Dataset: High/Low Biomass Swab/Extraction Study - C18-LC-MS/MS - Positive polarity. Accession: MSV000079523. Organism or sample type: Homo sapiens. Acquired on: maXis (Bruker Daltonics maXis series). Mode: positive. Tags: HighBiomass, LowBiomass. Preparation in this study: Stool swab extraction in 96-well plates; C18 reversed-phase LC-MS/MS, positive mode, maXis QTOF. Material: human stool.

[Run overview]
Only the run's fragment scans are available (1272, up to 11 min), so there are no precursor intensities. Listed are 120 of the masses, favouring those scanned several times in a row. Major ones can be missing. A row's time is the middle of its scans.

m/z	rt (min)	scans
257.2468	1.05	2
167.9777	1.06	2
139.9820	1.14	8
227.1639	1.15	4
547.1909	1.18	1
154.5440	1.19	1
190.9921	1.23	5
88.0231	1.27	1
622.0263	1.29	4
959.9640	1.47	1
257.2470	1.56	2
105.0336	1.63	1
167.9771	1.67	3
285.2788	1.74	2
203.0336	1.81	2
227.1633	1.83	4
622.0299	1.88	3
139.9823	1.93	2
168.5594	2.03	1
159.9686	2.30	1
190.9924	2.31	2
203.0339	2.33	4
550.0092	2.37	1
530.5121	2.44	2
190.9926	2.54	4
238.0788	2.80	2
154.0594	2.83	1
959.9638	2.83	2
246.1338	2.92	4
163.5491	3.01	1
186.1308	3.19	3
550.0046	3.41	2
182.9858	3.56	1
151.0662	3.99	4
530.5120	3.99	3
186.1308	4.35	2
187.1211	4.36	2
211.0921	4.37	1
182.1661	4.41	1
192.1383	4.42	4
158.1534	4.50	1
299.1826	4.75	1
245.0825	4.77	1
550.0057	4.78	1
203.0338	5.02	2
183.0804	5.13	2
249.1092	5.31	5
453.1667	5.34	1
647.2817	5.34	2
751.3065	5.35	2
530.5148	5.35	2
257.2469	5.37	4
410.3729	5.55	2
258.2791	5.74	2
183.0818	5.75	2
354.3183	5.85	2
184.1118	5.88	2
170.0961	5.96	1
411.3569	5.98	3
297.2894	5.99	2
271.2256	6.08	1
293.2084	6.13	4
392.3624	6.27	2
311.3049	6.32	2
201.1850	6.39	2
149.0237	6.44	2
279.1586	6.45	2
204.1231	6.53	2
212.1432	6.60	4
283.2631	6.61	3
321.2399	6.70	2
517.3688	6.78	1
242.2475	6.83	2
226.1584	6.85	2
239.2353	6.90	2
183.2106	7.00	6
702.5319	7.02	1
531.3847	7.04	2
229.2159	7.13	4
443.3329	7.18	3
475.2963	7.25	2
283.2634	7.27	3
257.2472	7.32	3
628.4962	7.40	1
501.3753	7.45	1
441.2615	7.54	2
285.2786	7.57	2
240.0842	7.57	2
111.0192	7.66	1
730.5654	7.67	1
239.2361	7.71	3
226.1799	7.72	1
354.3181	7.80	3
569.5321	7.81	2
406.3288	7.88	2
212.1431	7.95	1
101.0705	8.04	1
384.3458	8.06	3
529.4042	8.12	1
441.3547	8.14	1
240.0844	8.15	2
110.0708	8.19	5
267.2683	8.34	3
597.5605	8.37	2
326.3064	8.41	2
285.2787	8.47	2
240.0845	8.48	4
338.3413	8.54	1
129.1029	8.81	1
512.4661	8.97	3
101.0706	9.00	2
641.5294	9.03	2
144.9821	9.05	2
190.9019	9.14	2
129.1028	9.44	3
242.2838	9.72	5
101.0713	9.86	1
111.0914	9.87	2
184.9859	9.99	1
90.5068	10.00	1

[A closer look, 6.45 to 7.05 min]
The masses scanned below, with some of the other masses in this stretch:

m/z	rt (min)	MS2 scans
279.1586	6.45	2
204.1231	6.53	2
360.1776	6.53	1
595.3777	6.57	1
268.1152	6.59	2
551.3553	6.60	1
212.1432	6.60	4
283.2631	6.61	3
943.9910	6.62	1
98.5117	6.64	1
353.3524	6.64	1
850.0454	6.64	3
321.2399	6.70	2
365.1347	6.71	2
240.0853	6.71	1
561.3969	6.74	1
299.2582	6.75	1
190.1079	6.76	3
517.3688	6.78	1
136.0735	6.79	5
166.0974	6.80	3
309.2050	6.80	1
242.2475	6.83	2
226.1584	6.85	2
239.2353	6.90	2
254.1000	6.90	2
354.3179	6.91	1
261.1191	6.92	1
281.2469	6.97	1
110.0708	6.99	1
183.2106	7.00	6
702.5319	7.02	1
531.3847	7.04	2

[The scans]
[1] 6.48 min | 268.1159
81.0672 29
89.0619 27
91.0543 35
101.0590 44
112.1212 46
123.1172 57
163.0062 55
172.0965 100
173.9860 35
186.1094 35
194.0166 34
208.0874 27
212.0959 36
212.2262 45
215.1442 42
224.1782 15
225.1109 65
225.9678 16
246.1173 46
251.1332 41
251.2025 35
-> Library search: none. No formula scored well. Precursor loses HNCO to 225.1109. Fragments with one fitting formula: 123.1172 C9H15+, 91.0543 C7H7+.

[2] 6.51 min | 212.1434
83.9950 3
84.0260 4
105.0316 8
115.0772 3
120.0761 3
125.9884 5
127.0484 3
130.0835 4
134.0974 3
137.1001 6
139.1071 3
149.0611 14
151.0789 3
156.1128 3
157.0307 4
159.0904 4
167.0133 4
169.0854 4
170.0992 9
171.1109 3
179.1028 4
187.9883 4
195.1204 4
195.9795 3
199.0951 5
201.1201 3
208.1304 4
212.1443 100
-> Ion formula probably C15H18N+.

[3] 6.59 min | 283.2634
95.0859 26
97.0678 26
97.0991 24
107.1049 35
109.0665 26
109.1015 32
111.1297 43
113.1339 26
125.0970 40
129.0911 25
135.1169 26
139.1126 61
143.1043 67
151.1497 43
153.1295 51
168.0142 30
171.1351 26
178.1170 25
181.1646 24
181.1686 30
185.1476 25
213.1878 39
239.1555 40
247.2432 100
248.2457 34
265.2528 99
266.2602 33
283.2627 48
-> The ion is C18H35O2+. Some main peaks are unassigned, so the spectrum may be mixed.

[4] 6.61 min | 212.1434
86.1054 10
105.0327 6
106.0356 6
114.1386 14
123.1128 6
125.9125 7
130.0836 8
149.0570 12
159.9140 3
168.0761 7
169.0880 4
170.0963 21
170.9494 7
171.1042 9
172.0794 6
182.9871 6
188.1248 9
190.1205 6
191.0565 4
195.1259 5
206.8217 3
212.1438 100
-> Likely formula C15H17N ([M+H]+, ion C15H18N+).

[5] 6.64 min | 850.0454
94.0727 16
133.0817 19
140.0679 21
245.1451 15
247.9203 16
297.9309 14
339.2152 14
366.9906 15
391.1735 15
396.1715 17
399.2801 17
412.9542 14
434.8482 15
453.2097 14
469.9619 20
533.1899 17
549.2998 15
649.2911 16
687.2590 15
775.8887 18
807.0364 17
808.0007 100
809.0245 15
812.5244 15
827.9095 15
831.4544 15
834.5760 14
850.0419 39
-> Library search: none. No formula scored well. Precursor loses C3H6 to 808.0007, HNCO to 807.0364.

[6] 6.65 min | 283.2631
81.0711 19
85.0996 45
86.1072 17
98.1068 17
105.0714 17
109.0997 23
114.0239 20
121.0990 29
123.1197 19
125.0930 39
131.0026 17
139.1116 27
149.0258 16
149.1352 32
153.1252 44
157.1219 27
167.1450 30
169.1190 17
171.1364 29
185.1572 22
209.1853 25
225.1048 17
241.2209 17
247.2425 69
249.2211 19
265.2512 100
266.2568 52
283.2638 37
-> The ion is C18H35O2+. Some main peaks are unassigned, so the spectrum may be mixed.

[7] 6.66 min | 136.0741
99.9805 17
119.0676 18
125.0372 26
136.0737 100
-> Ion formula probably C6H11NNaO+. This scan alone may not settle the call.

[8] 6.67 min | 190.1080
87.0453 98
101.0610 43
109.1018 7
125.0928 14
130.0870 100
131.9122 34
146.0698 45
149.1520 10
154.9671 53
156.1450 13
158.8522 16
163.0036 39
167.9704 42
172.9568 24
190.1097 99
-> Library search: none. No formula scored well. Precursor loses C2H4O2 to 130.0870. Fragments with one fitting formula: 101.0610 C5H9O2+, 87.0453 C4H7O2+.

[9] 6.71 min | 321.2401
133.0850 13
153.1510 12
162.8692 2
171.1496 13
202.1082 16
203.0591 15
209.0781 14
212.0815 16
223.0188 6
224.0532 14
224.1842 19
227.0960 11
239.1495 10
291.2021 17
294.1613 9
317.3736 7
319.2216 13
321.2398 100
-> Ion formula probably C18H34NaO3+. This ion alone may not settle the call. Some main peaks are unassigned, so the spectrum may be mixed.

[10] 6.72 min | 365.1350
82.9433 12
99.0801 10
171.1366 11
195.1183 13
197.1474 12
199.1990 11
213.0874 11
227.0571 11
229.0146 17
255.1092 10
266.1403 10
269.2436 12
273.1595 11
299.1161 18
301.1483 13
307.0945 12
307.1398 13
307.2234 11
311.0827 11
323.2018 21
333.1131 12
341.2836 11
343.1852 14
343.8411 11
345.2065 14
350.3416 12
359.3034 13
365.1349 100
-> Ion formula probably C20H22NaO5+. This ion alone may not settle the call.

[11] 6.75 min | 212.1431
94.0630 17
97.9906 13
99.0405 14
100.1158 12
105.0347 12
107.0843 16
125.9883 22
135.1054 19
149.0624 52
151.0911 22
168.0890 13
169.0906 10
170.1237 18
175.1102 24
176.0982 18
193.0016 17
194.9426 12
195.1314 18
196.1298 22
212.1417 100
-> Ion formula probably C15H18N+. This scan alone may not settle the call. Some main peaks are unassigned, so the spectrum may be mixed.

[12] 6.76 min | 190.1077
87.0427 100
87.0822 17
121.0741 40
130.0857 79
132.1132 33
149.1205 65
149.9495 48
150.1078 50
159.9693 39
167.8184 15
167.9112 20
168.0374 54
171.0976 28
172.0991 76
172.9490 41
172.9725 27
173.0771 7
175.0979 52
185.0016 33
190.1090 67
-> Ion formula probably C8H16NO4+.

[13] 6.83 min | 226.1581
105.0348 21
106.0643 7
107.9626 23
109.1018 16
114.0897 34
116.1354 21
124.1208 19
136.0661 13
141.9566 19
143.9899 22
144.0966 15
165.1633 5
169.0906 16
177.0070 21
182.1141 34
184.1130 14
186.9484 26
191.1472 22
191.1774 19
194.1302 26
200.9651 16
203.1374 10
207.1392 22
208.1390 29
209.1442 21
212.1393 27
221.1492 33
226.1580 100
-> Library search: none. No formula scored well. Precursor loses CH4O to 194.1302. Fragments with one fitting formula: 109.1018 C8H13+.

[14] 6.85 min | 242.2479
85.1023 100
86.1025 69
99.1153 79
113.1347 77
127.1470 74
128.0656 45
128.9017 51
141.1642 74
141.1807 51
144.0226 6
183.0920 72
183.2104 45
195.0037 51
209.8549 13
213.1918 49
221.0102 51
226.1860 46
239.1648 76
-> Ion formula probably C15H32NO+. Some main peaks are unassigned, so the spectrum may be mixed.

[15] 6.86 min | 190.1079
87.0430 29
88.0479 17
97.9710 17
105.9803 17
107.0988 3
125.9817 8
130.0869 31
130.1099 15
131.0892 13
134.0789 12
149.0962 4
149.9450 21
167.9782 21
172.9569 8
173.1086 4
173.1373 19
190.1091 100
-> Ion formula probably C8H16NO4+.

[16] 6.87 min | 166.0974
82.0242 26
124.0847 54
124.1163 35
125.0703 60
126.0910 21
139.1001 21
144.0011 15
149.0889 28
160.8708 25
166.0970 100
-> Ion formula probably C8H12N3O+. This scan alone may not settle the call.

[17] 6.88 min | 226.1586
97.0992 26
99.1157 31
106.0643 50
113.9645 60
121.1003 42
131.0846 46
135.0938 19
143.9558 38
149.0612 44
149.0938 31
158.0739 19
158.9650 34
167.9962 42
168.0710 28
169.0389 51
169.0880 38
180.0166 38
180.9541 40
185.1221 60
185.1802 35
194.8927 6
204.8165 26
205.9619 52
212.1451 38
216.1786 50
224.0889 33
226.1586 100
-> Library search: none. No formula scored well. Precursor loses C3H9NO2 to 135.0938.

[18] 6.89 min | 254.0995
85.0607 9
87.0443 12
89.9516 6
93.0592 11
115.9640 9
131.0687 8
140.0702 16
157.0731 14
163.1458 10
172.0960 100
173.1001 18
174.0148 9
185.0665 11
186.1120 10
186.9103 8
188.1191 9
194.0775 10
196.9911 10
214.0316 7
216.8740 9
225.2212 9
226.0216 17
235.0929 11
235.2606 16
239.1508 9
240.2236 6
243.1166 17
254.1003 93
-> Ion formula probably C10H17NNaO5+. Estimated probability 0.57.
Peaks:
  254.1003 C10H17NNaO5+ precursor
  194.0775 C8H13NNaO3+ loss of C2H4O2
  140.0702 C7H10NO2+
  87.0443 C4H7O2+
Possible structures for C10H17NO5 [M+Na]+ (probability):
  2-[acetyl(2-acetyloxyethyl)amino]ethyl acetate, CC(=O)OCCN(CCOC(C)=O)C(C)=O, p=0.38
  not listed, p=0.62

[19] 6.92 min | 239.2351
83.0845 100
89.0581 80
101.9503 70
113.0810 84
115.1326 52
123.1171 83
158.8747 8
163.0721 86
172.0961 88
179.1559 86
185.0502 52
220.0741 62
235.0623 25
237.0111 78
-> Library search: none. No formula scored well. Fragments with one fitting formula: 123.1171 C9H15+, 83.0845 C6H11+.

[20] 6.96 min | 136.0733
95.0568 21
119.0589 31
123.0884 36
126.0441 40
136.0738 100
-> Ion formula probably C6H11NNaO+. This ion alone may not settle the call.

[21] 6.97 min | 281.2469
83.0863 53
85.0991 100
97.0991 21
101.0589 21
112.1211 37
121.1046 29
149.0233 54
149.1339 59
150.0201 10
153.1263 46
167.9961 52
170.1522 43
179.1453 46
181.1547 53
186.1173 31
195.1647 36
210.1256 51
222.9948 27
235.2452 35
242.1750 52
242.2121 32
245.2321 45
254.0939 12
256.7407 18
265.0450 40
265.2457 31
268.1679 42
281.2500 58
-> Ion formula probably C18H33O2+. This scan alone may not settle the call. Some main peaks are unassigned, so the spectrum may be mixed.

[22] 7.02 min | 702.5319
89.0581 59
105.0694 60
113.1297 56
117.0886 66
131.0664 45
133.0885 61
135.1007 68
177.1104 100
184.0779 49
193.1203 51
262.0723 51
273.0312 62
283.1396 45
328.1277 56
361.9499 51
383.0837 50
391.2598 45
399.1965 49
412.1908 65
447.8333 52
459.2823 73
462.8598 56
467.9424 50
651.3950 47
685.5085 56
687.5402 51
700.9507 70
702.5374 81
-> Ion formula probably C35H76NO12+. This scan alone may not settle the call. Some main peaks are unassigned, so the spectrum may be mixed.

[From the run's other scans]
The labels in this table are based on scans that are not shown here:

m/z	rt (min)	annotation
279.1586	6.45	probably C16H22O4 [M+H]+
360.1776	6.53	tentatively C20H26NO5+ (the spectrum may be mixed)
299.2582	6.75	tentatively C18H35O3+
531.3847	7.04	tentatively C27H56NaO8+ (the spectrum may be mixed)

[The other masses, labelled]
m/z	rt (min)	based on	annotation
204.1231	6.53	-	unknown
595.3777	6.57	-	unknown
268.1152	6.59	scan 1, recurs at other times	unknown (perhaps background, or a peak's tail)
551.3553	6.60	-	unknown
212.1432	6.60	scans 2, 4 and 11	probably C15H17N [M+H]+
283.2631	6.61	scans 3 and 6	probably C18H35O2+ (the spectrum may be mixed)
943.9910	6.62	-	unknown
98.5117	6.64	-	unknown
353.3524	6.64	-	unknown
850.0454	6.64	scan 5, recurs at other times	unknown (perhaps background, or a peak's tail)
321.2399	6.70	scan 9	tentatively C18H34NaO3+ (the spectrum may be mixed)
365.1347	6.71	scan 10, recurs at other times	tentatively C20H22NaO5+ (perhaps background, or a peak's tail)
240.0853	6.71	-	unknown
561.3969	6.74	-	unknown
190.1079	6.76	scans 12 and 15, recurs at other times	tentatively C8H16NO4+ (perhaps background, or a peak's tail)
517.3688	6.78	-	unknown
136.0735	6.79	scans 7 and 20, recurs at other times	tentatively C6H11NNaO+ (perhaps background, or a peak's tail)
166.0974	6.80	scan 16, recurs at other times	tentatively C8H12N3O+ (perhaps background, or a peak's tail)
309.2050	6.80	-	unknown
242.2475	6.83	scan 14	tentatively C15H32NO+ (the spectrum may be mixed)
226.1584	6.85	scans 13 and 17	unknown
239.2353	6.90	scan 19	unknown
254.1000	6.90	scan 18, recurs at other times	tentatively C10H17NNaO5+ (perhaps background, or a peak's tail)
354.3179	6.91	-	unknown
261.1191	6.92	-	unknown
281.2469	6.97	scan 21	tentatively C18H33O2+ (the spectrum may be mixed)
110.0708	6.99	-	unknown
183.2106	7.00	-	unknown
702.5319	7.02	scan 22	tentatively C35H76NO12+ (the spectrum may be mixed)